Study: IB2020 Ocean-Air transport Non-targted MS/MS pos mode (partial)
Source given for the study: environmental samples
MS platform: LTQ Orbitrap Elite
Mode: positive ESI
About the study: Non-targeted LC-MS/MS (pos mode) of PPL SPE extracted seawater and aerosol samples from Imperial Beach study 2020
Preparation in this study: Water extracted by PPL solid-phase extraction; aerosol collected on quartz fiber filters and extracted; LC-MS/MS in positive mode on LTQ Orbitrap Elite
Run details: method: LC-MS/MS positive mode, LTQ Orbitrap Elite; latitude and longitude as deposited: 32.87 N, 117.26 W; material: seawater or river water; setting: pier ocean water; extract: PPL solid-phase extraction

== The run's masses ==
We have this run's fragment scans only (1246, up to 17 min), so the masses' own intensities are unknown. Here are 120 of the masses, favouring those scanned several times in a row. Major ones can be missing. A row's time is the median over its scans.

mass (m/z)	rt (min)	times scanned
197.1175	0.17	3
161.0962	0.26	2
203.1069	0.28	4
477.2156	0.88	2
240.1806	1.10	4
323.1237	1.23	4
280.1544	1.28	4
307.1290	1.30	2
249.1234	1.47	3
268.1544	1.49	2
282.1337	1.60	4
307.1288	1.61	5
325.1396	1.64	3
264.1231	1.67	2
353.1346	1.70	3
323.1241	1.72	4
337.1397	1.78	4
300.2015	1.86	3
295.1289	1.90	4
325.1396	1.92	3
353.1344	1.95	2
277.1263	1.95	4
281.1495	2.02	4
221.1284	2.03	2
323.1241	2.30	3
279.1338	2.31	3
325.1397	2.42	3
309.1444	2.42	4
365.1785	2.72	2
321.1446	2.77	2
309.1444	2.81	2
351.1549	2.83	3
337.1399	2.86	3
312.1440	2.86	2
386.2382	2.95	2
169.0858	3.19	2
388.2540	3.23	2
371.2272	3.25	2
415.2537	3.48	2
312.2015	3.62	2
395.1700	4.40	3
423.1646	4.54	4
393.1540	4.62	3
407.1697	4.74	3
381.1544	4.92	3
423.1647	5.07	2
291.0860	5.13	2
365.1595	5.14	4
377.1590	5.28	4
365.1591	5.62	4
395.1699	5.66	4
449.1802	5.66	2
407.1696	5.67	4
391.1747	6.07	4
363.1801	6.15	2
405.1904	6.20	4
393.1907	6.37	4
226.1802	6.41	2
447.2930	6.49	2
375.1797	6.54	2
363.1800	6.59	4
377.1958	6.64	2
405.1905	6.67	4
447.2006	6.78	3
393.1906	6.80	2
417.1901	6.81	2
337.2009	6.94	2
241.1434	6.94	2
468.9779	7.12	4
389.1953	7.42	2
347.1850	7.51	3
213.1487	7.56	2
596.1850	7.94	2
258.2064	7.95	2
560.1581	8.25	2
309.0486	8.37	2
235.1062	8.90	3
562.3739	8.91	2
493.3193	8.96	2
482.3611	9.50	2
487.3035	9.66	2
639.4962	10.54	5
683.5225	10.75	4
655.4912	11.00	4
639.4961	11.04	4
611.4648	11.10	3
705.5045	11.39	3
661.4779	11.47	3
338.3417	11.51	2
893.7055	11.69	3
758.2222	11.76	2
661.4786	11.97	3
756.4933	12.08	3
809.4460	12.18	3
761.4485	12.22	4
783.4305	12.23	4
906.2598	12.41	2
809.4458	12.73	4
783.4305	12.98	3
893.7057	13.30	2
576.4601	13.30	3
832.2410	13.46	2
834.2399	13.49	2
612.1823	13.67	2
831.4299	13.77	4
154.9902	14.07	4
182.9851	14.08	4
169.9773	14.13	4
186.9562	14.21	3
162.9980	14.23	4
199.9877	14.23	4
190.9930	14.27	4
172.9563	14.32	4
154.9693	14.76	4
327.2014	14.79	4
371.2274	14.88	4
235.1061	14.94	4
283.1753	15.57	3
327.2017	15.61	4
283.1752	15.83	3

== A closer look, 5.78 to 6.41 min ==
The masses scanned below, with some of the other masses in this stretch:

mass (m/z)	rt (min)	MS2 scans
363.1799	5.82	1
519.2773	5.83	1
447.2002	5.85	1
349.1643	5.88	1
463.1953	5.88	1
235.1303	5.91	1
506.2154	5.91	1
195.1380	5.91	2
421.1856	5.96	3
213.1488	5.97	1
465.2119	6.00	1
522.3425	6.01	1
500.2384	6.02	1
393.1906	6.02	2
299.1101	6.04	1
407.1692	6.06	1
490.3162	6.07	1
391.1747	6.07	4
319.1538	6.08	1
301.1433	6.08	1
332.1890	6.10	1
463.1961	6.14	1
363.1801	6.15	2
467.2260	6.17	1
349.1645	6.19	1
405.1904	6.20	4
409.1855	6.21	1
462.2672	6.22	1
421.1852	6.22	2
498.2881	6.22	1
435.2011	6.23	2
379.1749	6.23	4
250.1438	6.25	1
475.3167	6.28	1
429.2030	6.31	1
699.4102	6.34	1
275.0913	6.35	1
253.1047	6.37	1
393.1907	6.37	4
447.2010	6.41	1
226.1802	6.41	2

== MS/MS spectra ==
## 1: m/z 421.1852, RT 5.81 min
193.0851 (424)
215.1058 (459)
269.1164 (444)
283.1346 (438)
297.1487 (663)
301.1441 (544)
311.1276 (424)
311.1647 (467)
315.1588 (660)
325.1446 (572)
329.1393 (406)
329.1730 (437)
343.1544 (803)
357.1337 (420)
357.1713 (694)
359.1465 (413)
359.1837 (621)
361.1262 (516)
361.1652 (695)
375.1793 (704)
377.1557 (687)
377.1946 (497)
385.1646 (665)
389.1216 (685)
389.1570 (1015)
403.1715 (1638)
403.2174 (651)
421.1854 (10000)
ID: Ion C22H29O8+, likely [M+H]+ of C22H28O8; structure open.

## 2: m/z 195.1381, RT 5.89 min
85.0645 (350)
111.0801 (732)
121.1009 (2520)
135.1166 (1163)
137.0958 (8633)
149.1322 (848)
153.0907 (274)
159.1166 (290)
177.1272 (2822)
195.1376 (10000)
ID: The ion is C12H19O2+.
Peak formulas, by exact mass:
- 85.0645 C5H9O+
- 111.0801 C7H11O+ loss of C5H8O
- 121.1009 C9H13+ loss of C3H6O2
- 135.1166 C10H15+ loss of C2H4O2
- 137.0958 C9H13O+ loss of C3H6O
- 149.1322 C11H17+ loss of CH2O2
- 177.1272 C12H17O+ loss of H2O
- 195.1376 precursor

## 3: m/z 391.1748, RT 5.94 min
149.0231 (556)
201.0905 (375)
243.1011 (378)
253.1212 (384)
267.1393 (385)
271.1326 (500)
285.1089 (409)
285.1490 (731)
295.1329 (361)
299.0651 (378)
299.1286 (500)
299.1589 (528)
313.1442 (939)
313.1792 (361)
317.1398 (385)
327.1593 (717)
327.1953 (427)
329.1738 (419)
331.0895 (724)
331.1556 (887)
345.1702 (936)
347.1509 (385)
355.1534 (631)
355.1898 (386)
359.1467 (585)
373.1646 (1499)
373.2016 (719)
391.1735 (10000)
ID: Best ion formula, uncertain: C21H27O7+. This ion alone may not settle the call.

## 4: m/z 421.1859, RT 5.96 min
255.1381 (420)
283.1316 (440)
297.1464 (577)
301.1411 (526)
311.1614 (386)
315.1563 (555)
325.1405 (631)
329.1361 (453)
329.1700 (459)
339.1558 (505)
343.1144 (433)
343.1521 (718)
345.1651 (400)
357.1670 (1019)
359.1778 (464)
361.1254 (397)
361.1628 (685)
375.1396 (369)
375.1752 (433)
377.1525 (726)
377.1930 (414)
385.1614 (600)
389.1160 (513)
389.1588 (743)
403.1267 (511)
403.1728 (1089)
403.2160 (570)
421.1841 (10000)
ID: Ion C22H29O8+, likely [M+H]+ of C22H28O8; structure open.

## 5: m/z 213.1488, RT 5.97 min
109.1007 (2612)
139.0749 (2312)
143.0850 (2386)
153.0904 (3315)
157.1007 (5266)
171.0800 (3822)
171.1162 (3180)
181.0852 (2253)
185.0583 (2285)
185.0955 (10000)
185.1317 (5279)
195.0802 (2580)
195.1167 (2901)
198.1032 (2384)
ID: Best ion formula, uncertain: C12H21O3+. This ion alone may not settle the call.

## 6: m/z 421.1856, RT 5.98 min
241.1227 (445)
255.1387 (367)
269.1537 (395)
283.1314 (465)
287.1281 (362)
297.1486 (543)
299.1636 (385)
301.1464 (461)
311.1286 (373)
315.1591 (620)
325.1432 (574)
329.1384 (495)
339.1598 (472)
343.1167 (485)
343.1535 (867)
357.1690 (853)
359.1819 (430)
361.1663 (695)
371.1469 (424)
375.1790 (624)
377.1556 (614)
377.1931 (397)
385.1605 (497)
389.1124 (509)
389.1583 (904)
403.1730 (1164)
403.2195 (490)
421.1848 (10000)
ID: Ion C22H29O8+, likely [M+H]+ of C22H28O8; structure open.

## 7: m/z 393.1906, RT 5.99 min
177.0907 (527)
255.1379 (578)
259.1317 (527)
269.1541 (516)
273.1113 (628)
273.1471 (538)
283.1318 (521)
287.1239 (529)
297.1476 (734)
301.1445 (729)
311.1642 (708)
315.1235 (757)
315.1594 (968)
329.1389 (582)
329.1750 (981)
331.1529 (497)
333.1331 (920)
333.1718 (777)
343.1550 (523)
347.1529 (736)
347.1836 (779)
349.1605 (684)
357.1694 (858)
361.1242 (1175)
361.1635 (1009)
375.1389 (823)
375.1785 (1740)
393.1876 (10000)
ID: Ion C21H29O7+, likely [M+H]+ of C21H28O7; structure open.

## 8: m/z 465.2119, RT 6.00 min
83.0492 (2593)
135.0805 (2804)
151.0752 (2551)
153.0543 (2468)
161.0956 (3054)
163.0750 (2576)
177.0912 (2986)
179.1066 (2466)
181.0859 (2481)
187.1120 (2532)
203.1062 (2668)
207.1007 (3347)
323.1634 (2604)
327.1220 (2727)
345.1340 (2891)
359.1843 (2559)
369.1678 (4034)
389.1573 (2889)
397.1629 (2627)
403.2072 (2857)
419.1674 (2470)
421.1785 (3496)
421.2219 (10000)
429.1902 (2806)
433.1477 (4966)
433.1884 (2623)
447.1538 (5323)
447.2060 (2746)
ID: Best ion formula, uncertain: C24H33O9+.
Peak formulas, by exact mass:
- 83.0492 C5H7O+
- 135.0805 C9H11O+
- 151.0752 C9H11O2+
- 153.0543 C8H9O3+
- 161.0956 C11H13O+
- 163.0750 C10H11O2+
- 177.0912 C11H13O2+
- 179.1066 C11H15O2+
- 181.0859 C10H13O3+
- 187.1120 C13H15O+
- 203.1062 C13H15O2+
- 207.1007 C12H15O3+
- 323.1634 C21H23O3+
- 359.1843 C21H27O5+
- 369.1678 C22H25O5+
- 389.1573 C21H25O7+ loss of C3H8O2
- 397.1629 C23H25O6+
- 419.1674 C22H27O8+ loss of C2H6O
- 429.1902 C24H29O7+ loss of 2 H2O

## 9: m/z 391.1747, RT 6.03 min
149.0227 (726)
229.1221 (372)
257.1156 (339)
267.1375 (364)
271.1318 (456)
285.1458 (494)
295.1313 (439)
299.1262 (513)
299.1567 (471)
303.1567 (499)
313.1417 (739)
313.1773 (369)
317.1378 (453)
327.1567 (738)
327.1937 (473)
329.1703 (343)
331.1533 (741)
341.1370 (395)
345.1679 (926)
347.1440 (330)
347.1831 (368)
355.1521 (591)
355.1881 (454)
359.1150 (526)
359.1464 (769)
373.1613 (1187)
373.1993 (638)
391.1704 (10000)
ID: Precursor loses CH4O to 359.1464, CH2O2 to 345.1679, C2H4O2 to 331.1533, CH2O2 + H2O to 327.1567.

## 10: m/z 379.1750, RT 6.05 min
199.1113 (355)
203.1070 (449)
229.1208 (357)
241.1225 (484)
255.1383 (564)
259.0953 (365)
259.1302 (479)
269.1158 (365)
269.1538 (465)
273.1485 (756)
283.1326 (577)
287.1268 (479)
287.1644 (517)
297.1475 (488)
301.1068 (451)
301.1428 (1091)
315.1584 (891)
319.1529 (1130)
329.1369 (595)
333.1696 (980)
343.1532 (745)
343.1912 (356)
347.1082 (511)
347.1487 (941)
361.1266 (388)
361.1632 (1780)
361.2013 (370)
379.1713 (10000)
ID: Precursor loses H2O to 361.1632, 2 H2O to 343.1532, C2H4O2 to 319.1529, CH2O2 + H2O to 315.1584.

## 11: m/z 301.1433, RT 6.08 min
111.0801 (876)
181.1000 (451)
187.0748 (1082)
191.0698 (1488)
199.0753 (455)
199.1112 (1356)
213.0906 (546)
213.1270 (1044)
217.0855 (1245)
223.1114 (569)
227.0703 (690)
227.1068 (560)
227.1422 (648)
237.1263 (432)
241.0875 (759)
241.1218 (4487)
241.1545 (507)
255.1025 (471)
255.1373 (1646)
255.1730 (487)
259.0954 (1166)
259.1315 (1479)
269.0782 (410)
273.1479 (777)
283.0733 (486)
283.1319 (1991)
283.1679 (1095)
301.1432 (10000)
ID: The ion is C18H21O4+.
Peak formulas, by exact mass:
- 111.0801 C7H11O+
- 181.1000 C14H13+
- 187.0748 C12H11O2+
- 191.0698 C11H11O3+
- 199.0753 C13H11O2+
- 199.1112 C14H15O+
- 213.0906 C14H13O2+ loss of C4H8O2
- 213.1270 C15H17O+ loss of C3H4O3
- 217.0855 C13H13O3+ loss of C5H8O
- 223.1114 C16H15O+ loss of C2H6O3
- 227.0703 C14H11O3+ loss of C4H10O
- 227.1068 C15H15O2+ loss of C3H6O2
- 227.1422 C16H19O+ loss of C2H2O3
- 237.1263 C17H17O+ loss of CH2O2 + H2O
- 241.1218 C16H17O2+ loss of C2H4O2
- 255.1373 C17H19O2+ loss of CH2O2
- 259.0954 C15H15O4+ loss of C3H6
- 259.1315 C16H19O3+ loss of C2H2O
- 273.1479 C17H21O3+ loss of CO
- 283.1319 C18H19O3+ loss of H2O
- 301.1432 precursor

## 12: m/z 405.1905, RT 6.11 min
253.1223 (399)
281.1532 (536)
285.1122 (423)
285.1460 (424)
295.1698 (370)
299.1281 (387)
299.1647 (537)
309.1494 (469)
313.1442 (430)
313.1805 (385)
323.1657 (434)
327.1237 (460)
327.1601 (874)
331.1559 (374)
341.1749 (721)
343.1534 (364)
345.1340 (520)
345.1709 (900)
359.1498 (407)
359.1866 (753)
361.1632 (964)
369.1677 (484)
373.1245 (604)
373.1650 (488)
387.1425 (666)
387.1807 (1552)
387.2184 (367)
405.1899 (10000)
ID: The ion is C22H29O7+. A better scan would help confirm this.

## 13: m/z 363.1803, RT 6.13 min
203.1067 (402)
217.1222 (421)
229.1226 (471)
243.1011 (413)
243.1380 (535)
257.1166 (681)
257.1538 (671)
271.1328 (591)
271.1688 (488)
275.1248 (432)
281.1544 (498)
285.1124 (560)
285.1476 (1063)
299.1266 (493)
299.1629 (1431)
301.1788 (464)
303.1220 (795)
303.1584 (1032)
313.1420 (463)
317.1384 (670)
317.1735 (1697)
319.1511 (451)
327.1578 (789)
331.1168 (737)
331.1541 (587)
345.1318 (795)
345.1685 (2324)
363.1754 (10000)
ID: Precursor loses H2O to 345.1685, CH2O2 to 317.1735, C2H4O2 to 303.1584, CH2O2 + H2O to 299.1629.

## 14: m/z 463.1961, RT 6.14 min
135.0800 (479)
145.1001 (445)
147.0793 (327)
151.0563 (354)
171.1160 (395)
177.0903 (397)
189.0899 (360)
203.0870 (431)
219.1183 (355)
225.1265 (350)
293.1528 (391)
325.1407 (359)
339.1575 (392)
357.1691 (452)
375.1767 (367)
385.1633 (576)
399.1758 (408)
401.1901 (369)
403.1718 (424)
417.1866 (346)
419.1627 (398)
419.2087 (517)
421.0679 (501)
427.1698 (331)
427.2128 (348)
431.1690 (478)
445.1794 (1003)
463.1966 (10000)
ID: The ion is C24H31O9+.
Peak formulas, by exact mass:
- 135.0800 C9H11O+
- 145.1001 C11H13+
- 147.0793 C10H11O+
- 171.1160 C13H15+
- 177.0903 C11H13O2+
- 189.0899 C12H13O2+
- 225.1265 C16H17O+
- 293.1528 C20H21O2+
- 339.1575 C21H23O4+
- 357.1691 C21H25O5+
- 385.1633 C22H25O6+ loss of C2H6O3
- 431.1690 C23H27O8+ loss of CH4O
- 463.1966 precursor

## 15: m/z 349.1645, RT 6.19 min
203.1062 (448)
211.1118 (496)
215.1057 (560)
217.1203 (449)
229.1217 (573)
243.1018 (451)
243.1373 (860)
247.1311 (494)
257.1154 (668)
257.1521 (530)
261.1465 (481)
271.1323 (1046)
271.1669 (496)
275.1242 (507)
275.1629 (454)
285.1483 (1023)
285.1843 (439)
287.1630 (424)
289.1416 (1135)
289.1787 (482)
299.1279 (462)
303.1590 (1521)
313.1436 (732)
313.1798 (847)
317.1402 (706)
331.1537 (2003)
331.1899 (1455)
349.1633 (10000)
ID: Ion C19H25O6+, likely [M+H]+ of C19H24O6; structure open.
Peak formulas, by exact mass:
- 203.1062 C13H15O2+
- 211.1118 C15H15O+
- 215.1057 C14H15O2+
- 229.1217 C15H17O2+
- 243.1373 C16H19O2+
- 247.1311 C15H19O3+
- 257.1154 C16H17O3+ loss of C3H8O3
- 257.1521 C17H21O2+ loss of C2H4O4
- 271.1323 C17H19O3+ loss of C2H6O3
- 275.1629 C17H23O3+ loss of C2H2O3
- 285.1483 C18H21O3+ loss of CH2O2 + H2O
- 287.1630 C18H23O3+ loss of CH2O3
- 289.1416 C17H21O4+ loss of C2H4O2
- 331.1537 C19H23O5+ loss of H2O
- 349.1633 precursor

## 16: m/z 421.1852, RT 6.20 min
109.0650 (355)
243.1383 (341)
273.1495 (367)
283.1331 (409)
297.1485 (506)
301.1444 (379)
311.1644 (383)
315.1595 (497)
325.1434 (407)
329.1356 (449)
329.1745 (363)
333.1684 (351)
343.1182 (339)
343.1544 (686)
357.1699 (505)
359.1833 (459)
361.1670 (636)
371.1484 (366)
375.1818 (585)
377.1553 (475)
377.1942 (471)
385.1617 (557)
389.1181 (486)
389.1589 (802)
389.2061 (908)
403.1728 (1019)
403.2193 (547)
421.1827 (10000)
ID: Ion C22H29O8+, likely [M+H]+ of C22H28O8; structure open.

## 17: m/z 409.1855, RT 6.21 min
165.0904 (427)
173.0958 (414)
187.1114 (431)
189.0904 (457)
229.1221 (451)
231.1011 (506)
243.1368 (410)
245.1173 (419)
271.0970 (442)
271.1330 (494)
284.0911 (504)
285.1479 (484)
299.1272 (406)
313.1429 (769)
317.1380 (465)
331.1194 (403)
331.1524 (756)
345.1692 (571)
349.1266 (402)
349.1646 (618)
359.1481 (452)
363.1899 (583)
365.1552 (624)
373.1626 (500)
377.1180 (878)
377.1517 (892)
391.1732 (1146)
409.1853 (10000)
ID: The ion is C21H29O8+.
Peak formulas, by exact mass:
- 165.0904 C10H13O2+
- 173.0958 C12H13O+
- 187.1114 C13H15O+
- 189.0904 C12H13O2+
- 229.1221 C15H17O2+
- 231.1011 C14H15O3+
- 243.1368 C16H19O2+
- 285.1479 C18H21O3+
- 299.1272 C18H19O4+
- 313.1429 C19H21O4+
- 317.1380 C18H21O5+ loss of C3H8O3
- 331.1524 C19H23O5+ loss of C2H6O3
- 345.1692 C20H25O5+ loss of CH2O2 + H2O
- 349.1266 C18H21O7+ loss of C3H8O
- 359.1481 C20H23O6+
- 373.1626 C21H25O6+ loss of 2 H2O
- 391.1732 C21H27O7+ loss of H2O
- 409.1853 precursor

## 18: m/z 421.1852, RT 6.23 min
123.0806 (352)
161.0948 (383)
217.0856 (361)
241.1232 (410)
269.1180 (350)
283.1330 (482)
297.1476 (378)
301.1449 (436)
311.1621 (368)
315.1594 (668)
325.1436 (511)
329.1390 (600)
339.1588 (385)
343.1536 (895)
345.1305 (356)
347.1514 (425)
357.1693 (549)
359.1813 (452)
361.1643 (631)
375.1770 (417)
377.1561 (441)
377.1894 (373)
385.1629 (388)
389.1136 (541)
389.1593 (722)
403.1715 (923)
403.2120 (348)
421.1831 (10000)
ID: Ion C22H29O8+, likely [M+H]+ of C22H28O8; structure open.

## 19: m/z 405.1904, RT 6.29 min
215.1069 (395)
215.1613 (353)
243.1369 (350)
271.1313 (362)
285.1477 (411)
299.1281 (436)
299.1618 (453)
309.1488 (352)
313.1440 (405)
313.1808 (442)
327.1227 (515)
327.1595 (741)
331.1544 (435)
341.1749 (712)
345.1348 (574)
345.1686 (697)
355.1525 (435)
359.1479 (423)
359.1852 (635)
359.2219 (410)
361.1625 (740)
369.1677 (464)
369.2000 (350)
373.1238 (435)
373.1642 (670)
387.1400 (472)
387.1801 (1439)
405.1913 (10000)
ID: Ion C22H29O7+, likely [M+H]+ of C22H28O7; structure open.

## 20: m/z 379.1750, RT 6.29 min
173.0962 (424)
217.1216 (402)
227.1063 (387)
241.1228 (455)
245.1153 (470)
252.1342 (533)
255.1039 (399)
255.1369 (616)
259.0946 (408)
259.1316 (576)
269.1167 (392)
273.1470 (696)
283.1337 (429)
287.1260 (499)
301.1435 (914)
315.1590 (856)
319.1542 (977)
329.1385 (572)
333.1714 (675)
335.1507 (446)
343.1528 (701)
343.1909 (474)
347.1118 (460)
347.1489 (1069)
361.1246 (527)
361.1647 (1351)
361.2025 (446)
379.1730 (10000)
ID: Ion C20H27O7+, likely [M+H]+ of C20H26O7; structure open.

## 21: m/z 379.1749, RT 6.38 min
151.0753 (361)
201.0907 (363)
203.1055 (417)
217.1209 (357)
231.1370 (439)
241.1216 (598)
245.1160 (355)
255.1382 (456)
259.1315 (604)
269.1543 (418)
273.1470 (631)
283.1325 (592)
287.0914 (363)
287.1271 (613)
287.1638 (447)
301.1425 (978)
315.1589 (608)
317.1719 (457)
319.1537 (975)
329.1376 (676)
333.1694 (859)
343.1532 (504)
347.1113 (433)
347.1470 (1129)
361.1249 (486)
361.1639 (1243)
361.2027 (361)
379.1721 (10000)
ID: Ion C20H27O7+, likely [M+H]+ of C20H26O7; structure open.
Peak formulas, by exact mass:
- 151.0753 C9H11O2+
- 201.0907 C13H13O2+
- 203.1055 C13H15O2+
- 217.1209 C14H17O2+
- 231.1370 C15H19O2+
- 241.1216 C16H17O2+
- 245.1160 C15H17O3+
- 259.1315 C16H19O3+
- 273.1470 C17H21O3+
- 283.1325 C18H19O3+
- 287.1271 C17H19O4+ loss of C3H8O3
- 287.1638 C18H23O3+ loss of C2H4O4
- 301.1425 C18H21O4+ loss of C2H6O3
- 319.1537 C18H23O5+ loss of C2H4O2
- 329.1376 C19H21O5+
- 333.1694 C19H25O5+ loss of CH2O2
- 343.1532 C20H23O5+ loss of 2 H2O
- 347.1470 C19H23O6+ loss of CH4O
- 361.1639 C20H25O6+ loss of H2O
- 379.1721 precursor

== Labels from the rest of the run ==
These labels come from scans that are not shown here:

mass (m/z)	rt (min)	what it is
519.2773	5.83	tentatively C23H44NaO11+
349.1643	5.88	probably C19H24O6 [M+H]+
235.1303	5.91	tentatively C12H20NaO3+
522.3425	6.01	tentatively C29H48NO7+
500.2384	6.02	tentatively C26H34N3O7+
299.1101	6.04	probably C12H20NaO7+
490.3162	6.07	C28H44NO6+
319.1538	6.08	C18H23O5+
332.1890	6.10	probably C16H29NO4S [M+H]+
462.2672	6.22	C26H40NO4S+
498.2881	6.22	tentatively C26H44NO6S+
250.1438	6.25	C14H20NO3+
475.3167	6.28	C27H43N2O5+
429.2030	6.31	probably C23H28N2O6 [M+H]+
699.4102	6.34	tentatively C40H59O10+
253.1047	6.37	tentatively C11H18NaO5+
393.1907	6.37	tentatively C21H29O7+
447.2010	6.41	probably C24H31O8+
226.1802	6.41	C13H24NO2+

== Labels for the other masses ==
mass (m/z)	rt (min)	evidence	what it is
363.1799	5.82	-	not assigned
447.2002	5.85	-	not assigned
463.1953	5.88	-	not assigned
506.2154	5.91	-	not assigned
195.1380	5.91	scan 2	C12H19O2+
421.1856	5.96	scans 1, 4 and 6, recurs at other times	probably C22H28O8 [M+H]+ (perhaps background, or a peak's tail)
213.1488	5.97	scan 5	tentatively C12H21O3+
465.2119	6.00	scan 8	tentatively C24H33O9+
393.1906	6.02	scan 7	probably C21H28O7 [M+H]+
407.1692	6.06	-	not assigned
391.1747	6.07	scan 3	tentatively C21H27O7+
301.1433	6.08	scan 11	C18H21O4+
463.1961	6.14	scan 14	C24H31O9+
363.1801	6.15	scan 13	not assigned
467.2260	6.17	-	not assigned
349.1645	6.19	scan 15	probably C19H24O6 [M+H]+
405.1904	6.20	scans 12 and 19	probably C22H28O7 [M+H]+
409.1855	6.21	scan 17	C21H29O8+
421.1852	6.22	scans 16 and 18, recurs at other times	probably C22H28O8 [M+H]+ (perhaps background, or a peak's tail)
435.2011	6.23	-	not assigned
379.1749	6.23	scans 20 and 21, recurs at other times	probably C20H26O7 [M+H]+ (perhaps background, or a peak's tail)
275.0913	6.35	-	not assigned